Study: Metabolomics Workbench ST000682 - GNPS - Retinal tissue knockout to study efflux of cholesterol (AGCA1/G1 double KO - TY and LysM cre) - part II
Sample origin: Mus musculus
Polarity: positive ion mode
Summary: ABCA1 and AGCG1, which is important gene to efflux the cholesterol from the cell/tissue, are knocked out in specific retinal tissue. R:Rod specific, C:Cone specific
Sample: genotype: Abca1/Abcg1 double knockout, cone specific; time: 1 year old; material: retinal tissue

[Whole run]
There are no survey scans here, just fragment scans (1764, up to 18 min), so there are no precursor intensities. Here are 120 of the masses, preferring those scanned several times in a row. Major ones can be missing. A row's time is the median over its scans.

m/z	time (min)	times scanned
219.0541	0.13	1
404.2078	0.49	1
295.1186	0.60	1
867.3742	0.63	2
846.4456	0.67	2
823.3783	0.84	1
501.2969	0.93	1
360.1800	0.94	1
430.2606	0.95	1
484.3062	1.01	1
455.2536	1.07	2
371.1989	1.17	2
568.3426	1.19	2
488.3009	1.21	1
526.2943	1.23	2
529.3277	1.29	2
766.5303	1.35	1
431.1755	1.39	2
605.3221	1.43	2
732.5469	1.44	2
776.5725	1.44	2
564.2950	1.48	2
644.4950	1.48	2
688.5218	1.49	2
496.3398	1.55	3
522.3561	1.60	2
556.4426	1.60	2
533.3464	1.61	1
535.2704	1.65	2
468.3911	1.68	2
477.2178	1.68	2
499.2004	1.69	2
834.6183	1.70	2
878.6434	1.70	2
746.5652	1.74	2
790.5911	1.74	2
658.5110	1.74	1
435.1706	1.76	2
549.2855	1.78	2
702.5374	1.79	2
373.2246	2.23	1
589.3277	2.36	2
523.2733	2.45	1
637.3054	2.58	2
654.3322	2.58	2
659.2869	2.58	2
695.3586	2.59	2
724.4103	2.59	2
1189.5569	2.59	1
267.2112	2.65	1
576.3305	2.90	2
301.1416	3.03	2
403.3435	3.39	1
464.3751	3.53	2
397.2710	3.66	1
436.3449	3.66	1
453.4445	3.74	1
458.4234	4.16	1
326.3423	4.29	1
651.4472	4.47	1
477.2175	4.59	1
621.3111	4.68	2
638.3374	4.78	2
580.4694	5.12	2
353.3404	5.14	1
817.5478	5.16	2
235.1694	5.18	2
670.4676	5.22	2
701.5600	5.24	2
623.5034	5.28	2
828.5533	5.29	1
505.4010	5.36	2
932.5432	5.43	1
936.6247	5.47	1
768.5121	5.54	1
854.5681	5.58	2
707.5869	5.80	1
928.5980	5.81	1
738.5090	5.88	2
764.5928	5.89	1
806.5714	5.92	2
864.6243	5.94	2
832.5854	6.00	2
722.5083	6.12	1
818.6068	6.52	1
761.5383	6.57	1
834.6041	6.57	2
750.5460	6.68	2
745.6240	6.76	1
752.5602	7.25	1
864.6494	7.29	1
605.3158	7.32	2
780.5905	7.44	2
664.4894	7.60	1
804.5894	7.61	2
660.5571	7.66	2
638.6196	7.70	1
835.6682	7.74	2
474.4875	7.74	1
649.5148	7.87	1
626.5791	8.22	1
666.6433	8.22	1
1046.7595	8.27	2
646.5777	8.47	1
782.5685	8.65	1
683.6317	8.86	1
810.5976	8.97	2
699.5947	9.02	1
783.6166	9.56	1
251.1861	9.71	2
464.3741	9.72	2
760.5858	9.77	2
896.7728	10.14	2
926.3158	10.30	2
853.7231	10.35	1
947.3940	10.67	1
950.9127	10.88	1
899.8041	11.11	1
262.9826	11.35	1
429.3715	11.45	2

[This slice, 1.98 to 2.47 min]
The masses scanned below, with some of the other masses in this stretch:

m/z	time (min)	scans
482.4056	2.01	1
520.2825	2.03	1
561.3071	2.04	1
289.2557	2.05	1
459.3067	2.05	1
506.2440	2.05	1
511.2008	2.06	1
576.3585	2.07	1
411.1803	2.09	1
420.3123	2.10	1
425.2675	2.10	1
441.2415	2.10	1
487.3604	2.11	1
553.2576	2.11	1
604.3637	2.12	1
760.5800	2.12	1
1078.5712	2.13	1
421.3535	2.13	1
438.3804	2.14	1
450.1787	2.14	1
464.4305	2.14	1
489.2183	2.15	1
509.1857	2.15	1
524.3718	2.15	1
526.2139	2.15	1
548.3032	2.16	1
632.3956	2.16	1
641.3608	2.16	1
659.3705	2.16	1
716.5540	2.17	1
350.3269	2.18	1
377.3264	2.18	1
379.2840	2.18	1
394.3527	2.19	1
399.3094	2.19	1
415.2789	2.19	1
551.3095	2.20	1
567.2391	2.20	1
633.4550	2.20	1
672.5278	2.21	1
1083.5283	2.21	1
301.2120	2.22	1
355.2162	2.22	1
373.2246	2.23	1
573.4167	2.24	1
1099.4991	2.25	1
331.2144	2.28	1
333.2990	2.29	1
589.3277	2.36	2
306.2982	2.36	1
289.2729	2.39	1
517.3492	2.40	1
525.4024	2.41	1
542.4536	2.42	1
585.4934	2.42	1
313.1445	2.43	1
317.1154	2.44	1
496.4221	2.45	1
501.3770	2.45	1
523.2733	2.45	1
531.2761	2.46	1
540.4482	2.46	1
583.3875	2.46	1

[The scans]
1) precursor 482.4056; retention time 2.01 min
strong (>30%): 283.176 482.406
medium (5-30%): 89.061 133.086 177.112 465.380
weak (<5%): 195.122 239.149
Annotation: Ion C25H56NO7+, likely [M+NH4]+ of C25H52O7; structure open. Likely class: Organooxygen compounds.
Assigned peaks:
283.176 = C12H27O7+
465.380 = C25H53O7+ (loss of NH3)
482.406 = C25H56NO7+ precursor
Chance of each structure for C25H52O7 [M+NH4]+:
0.22 CCCCCCCCCCCCCOCCOCCOCCOCCOCCOCCO
0.10 CCCCCCCCCCCC(C)OCCOCCOCCOCCOCCOCCO (in silico)
0.68 none of these

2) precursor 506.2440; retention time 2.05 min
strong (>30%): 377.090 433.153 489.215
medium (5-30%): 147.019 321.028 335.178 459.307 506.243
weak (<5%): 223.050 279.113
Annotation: Ion C23H42NO7P2+, likely [M+NH4]+ of C23H38O7P2; structure open.
Assigned peaks:
321.028 = C11H15O7P2+
335.178 = C19H28O3P+
377.090 = C15H23O7P2+
433.153 = C19H31O7P2+ (loss of C4H11N)
489.215 = C23H39O7P2+ (loss of NH3)
506.243 = C23H42NO7P2+ precursor
Chance of each structure for C23H38O7P2 [M+NH4]+:
0.18 CC(C)(C)c1cc(C(C)(C)C)c(OP2OCC3(CO2)COP(=O)(O)OC3)c(C(C)(C)C)c1 (in silico)
0.82 none of these

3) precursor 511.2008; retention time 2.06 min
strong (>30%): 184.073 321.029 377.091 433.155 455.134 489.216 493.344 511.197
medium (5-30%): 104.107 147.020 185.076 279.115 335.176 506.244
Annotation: Elutes with scan 2, and the two masses fit one molecule, C23H38O7P2, as [M+NH4]+ there and [M+Na]+ here. Without that clue: Mass differences fit C6H6 to 433.155. Fragments with one fitting formula: 104.107 C5H14NO+.

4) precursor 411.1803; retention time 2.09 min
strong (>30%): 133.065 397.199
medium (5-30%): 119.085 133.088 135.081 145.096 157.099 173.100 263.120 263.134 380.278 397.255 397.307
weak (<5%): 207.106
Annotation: Fragments with one fitting formula: 145.096 C6H13N2O2+, 135.081 C9H11O+.

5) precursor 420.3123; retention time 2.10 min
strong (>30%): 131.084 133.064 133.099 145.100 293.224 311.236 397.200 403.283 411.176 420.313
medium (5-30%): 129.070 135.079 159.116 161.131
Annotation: The ion is C25H42NO4+.

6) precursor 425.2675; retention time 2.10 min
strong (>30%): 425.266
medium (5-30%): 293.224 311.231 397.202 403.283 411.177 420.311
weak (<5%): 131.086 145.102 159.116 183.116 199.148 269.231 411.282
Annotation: The ion is C25H38NaO4+. This ion alone may not settle the call.

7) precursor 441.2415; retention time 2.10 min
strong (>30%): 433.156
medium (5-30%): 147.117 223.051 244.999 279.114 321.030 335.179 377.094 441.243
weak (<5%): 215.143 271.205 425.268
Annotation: Ion formula probably C25H38KO4+. This ion alone may not settle the call. Some main peaks are unassigned, so the spectrum may be mixed.

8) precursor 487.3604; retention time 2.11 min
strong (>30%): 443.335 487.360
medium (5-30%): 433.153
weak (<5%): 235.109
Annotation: [M+Na]+ of C25H52O7; a weak lead is CCCCCCCCCCCCCOCCOCCOCCOCCOCCOCCO or something close to it.

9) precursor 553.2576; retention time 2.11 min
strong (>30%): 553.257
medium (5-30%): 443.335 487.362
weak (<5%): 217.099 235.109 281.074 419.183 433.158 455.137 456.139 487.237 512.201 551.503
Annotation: Ion formula probably C33H38NaO6+. This ion alone may not settle the call.

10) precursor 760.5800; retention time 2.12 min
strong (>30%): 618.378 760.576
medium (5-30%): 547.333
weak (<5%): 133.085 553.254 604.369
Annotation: Ion formula probably C38H82NO13+. A better scan would help confirm this.

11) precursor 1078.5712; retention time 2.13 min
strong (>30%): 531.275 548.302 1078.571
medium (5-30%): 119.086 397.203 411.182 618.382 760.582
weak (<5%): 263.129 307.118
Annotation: Ion formula probably C66H80NO12+. This ion alone may not settle the call. Some main peaks are unassigned, so the spectrum may be mixed.

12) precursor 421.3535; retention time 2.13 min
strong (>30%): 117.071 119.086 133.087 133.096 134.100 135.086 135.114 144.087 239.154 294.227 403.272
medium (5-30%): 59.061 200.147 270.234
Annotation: Ion formula probably C23H49O6+. A better scan would help confirm this. Some main peaks are unassigned, so the spectrum may be mixed.

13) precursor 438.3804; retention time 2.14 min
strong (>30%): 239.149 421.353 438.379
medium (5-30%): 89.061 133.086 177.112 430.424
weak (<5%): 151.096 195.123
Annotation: Ion C23H52NO6+, likely [M+NH4]+ of C23H48O6; structure open. Likely class: Organooxygen compounds.
Assigned peaks:
239.149 = C10H23O6+
421.353 = C23H49O6+ (loss of NH3)
438.379 = C23H52NO6+ precursor
Chance of each structure for C23H48O6 [M+NH4]+:
0.20 2-[2-[2-[2-(2-tridecoxyethoxy)ethoxy]ethoxy]ethoxy]ethanol, CCCCCCCCCCCCCOCCOCCOCCOCCOCCO
0.08 CCCCCCCCCCCC(C)OCCOCCOCCOCCOCCO (in silico)
0.03 CC(C)CC(C)CCCC(C)CCOCCOCCOCCOCCOCCO
0.69 none of these

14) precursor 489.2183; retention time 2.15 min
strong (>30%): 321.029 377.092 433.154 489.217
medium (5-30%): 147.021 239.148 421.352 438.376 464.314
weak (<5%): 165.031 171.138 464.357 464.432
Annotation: Ion formula probably C23H39O7P2+. This ion alone may not settle the call.
Assigned peaks:
147.021 = C5H8O3P+
165.031 = C5H10O4P+
321.029 = C11H15O7P2+
377.092 = C15H23O7P2+
433.154 = C19H31O7P2+ (loss of C4H8)
489.217 = C23H39O7P2+ precursor

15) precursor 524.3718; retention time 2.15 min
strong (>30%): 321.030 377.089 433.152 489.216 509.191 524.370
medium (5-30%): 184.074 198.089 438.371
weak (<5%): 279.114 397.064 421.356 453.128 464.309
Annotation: Ion formula probably C26H55NO7P+. Some main peaks are unassigned, so the spectrum may be mixed.

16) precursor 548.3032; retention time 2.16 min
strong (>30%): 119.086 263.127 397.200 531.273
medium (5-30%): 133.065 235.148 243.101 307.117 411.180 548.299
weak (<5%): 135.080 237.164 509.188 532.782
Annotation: Ion C33H42NO6+, likely [M+NH4]+ of C33H38O6; structure open.
Assigned peaks:
119.086 = C9H11+
133.065 = C9H9O+
235.148 = C18H19+
243.101 = C15H15O3+
263.127 = C15H19O4+
307.117 = C16H19O6+
397.200 = C24H29O5+
411.180 = C24H27O6+
531.273 = C33H39O6+ (loss of NH3)
548.299 = C33H42NO6+ precursor

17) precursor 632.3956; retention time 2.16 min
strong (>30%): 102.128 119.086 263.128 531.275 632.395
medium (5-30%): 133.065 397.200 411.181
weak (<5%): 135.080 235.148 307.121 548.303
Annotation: Fragments with one fitting formula: 119.086 C9H11+, 102.128 C6H16N+. Ranked ion formulas (unconfirmed): C39H54NO6+, score 0.20.

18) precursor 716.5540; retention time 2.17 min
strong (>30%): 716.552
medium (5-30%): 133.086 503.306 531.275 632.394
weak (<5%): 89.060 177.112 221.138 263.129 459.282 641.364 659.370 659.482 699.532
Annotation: Ion formula probably C36H78NO12+. A better scan would help confirm this.

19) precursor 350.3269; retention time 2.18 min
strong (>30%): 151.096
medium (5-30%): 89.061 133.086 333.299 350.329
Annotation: [M+NH4]+ of C19H40O4; a weak lead is 2-[2-(2-tridecoxyethoxy)ethoxy]ethanol, CCCCCCCCCCCCCOCCOCCOCCO or something close to it. Likely class: Organooxygen compounds.
Assigned peaks:
151.096 = C6H15O4+
333.299 = C19H41O4+ (loss of NH3)
350.329 = C19H44NO4+ precursor

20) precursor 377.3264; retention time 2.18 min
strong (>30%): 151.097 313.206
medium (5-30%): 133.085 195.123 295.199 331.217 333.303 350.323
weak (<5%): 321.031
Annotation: Ion C21H45O5+, likely [M+H]+ of C21H44O5; structure open. Likely class: Organooxygen compounds. A better scan would help confirm this.
Assigned peaks:
151.097 = C6H15O4+
195.123 = C8H19O5+
Chance of each structure for C21H44O5 [M+H]+:
0.36 2-[2-[2-(2-tridecoxyethoxy)ethoxy]ethoxy]ethanol, CCCCCCCCCCCCCOCCOCCOCCOCCO
0.05 2-[2-[2-[2-(11-methyldodecoxy)ethoxy]ethoxy]ethoxy]ethanol, CC(C)CCCCCCCCCCOCCOCCOCCOCCO
0.59 none of these

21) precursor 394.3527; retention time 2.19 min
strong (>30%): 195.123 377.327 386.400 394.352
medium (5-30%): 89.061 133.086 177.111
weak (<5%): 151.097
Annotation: Appears at about the same time as scan 20, and the two masses fit one molecule, C21H44O5, as [M+H]+ there and [M+NH4]+ here. [M+NH4]+ of C21H44O5; a weak lead is 2-[2-[2-(2-tridecoxyethoxy)ethoxy]ethoxy]ethanol, CCCCCCCCCCCCCOCCOCCOCCOCCO or something close to it. Likely class: Organooxygen compounds.
Assigned peaks:
195.123 = C8H19O5+
377.327 = C21H45O5+ (loss of NH3)
394.352 = C21H48NO5+ precursor
Chance of each structure for C21H44O5 [M+NH4]+:
0.41 2-[2-[2-(2-tridecoxyethoxy)ethoxy]ethoxy]ethanol, CCCCCCCCCCCCCOCCOCCOCCOCCO
0.59 none of these

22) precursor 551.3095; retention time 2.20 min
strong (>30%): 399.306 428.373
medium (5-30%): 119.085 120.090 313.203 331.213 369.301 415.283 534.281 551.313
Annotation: Mass differences fit NH3 to 534.281. Fragments with one fitting formula: 119.085 C9H11+.

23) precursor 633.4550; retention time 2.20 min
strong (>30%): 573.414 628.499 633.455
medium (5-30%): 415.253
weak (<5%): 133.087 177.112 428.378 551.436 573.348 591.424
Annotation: Ion formula probably C32H66NaO10+. This ion alone may not settle the call. Some main peaks are unassigned, so the spectrum may be mixed.

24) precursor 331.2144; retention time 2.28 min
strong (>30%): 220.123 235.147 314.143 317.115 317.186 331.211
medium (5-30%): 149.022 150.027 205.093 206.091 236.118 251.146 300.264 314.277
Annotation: No confident match or formula.

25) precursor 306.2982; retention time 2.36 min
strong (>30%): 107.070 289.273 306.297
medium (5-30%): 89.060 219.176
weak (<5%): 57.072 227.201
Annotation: Ion C17H40NO3+, likely [M+NH4]+ of C17H36O3; structure open. Likely class: Organooxygen compounds.
Assigned peaks:
107.070 = C4H11O3+
289.273 = C17H37O3+ (loss of NH3)
306.297 = C17H40NO3+ precursor
Chance of each structure for C17H36O3 [M+NH4]+:
0.44 2-(2-tridecoxyethoxy)ethanol, CCCCCCCCCCCCCOCCOCCO
0.03 2-[2-(11-methyldodecoxy)ethoxy]ethanol, CC(C)CCCCCCCCCCOCCOCCO
0.53 none of these

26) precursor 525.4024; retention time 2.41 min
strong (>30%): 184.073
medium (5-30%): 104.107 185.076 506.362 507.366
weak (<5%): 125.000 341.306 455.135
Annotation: Fragments with one fitting formula: 104.107 C5H14NO+. Ranked ion formulas (unconfirmed): C26H58N2O6P+, score 0.17.

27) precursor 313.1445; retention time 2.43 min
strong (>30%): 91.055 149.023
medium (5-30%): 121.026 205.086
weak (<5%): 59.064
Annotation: Likely Benzyl butyl phthalate, CCCCOC(=O)c1ccccc1C(=O)OCc1ccccc1 or a close isomer (C19H20O4, [M+H]+). Likely class: Benzene and substituted derivatives.
Assigned peaks:
149.023 = C8H5O3+
205.086 = C12H13O3+
Chance of each structure for C19H20O4 [M+H]+:
0.45 Benzyl butyl phthalate, CCCCOC(=O)c1ccccc1C(=O)OCc1ccccc1
0.55 none of these

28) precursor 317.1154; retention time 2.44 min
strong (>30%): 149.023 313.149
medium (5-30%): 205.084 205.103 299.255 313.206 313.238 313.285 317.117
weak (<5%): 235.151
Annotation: Likely Dibutyl phthalate, CCCCOC(=O)c1ccccc1C(=O)OCCCC or a close isomer (C16H22O4, [M+K]+). Likely class: Benzene and substituted derivatives. A better scan would help confirm this.
Assigned peaks:
149.023 = C8H5O3+
317.117 = C16H22KO4+ precursor

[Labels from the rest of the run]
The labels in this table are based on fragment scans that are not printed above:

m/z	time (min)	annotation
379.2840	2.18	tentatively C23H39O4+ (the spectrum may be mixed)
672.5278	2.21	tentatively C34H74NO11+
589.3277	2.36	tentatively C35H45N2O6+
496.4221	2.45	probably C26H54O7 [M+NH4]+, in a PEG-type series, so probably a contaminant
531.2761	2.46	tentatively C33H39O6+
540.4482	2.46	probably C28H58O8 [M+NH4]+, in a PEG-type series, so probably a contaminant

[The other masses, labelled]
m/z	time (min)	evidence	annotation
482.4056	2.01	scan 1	probably C25H52O7 [M+NH4]+
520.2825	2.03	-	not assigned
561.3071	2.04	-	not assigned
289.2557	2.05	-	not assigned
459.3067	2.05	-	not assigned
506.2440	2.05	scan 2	probably C23H38O7P2 [M+NH4]+
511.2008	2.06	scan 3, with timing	probably [M+Na]+ of the molecule that gives 506.2440 (C23H38O7P2)
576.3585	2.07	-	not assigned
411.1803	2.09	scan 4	not assigned
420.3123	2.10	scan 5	probably C25H42NO4+
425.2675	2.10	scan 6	probably C25H38NaO4+
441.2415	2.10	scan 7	tentatively C25H38KO4+ (the spectrum may be mixed)
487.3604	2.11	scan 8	tentatively CCCCCCCCCCCCCOCCOCCOCCOCCOCCOCCO or an isomer, C25H52O7 [M+Na]+, usually a lab contaminant
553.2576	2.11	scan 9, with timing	probably [M+Na]+ of the molecule that gives 548.3032 (C33H38O6)
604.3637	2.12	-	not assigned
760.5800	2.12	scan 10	tentatively C38H82NO13+
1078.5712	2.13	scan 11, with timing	probably [2M+NH4]+ of the molecule that gives 548.3032 (C33H38O6)
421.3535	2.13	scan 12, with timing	probably [M+H]+ of the molecule that gives 438.3804 (C23H48O6)
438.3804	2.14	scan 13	probably C23H48O6 [M+NH4]+
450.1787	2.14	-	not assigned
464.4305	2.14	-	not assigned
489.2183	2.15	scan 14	tentatively C23H39O7P2+
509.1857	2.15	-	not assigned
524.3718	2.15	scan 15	tentatively C26H55NO7P+ (the spectrum may be mixed)
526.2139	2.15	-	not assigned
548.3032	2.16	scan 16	probably C33H38O6 [M+NH4]+
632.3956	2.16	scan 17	not assigned
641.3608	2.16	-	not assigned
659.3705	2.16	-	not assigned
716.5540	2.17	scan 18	tentatively C36H78NO12+
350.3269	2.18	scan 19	tentatively 2-[2-(2-tridecoxyethoxy)ethoxy]ethanol or an isomer, C19H40O4 [M+NH4]+, usually a lab contaminant
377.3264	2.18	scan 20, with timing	probably [M+H]+ of the molecule that gives 394.3527 (C21H44O5), usually a lab contaminant
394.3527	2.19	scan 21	tentatively 2-[2-[2-(2-tridecoxyethoxy)ethoxy]ethoxy]ethanol or an isomer, C21H44O5 [M+NH4]+, usually a lab contaminant
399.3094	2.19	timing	probably [M+Na]+ of the molecule that gives 394.3527 (C21H44O5), usually a lab contaminant
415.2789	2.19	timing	probably [M+K]+ of the molecule that gives 394.3527 (C21H44O5), usually a lab contaminant
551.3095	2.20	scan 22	not assigned
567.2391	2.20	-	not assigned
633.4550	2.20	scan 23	tentatively C32H66NaO10+ (the spectrum may be mixed)
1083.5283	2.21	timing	probably [2M+Na]+ of the molecule that gives 548.3032 (C33H38O6)
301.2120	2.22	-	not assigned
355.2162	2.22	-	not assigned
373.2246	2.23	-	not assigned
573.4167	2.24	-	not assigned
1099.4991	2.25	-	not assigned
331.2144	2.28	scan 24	not assigned
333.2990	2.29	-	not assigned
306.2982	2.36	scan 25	probably C17H36O3 [M+NH4]+
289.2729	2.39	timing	probably [M+H]+ of the molecule that gives 306.2982 (C17H36O3)
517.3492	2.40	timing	probably [M+K]+ of the molecule that gives 496.4221 (C26H54O7), in a PEG-type series, so probably a contaminant
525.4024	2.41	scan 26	not assigned
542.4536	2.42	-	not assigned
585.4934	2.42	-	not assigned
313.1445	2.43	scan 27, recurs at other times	likely Benzyl butyl phthalate or an isomer, C19H20O4 [M+H]+, usually a lab contaminant (perhaps background, or a peak's tail)
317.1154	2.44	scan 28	likely Dibutyl phthalate or an isomer, C16H22O4 [M+K]+, usually a lab contaminant
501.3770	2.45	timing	probably [M+Na]+ of the molecule that gives 496.4221 (C26H54O7), in a PEG-type series, so probably a contaminant
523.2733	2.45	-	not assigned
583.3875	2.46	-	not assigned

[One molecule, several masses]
- At 2.05 min, 2 masses probably come from one molecule, C23H38O7P2: 506.2440 [M+NH4]+ and 511.2008 [M+Na]+.
- At 2.14 min, 2 masses probably come from one molecule, C23H48O6: 438.3804 [M+NH4]+ and 421.3535 [M+H]+.
- At 2.16 min, 4 masses probably come from one molecule, C33H38O6: 548.3032 [M+NH4]+, 553.2576 [M+Na]+, 1083.5283 [2M+Na]+ and 1078.5712 [2M+NH4]+.
- At 2.19 min, 4 masses probably come from one molecule, tentatively 2-[2-[2-(2-tridecoxyethoxy)ethoxy]ethoxy]ethanol or an isomer (C21H44O5), usually a lab contaminant: 394.3527 [M+NH4]+, 377.3264 [M+H]+, 399.3094 [M+Na]+ and 415.2789 [M+K]+.
- At 2.36 min, 2 masses probably come from one molecule, C17H36O3: 306.2982 [M+NH4]+ and 289.2729 [M+H]+.
- At 2.45 min, 3 masses probably come from one molecule, C26H54O7, in a PEG-type series, so probably a contaminant: 496.4221 [M+NH4]+, 501.3770 [M+Na]+ and 517.3492 [M+K]+.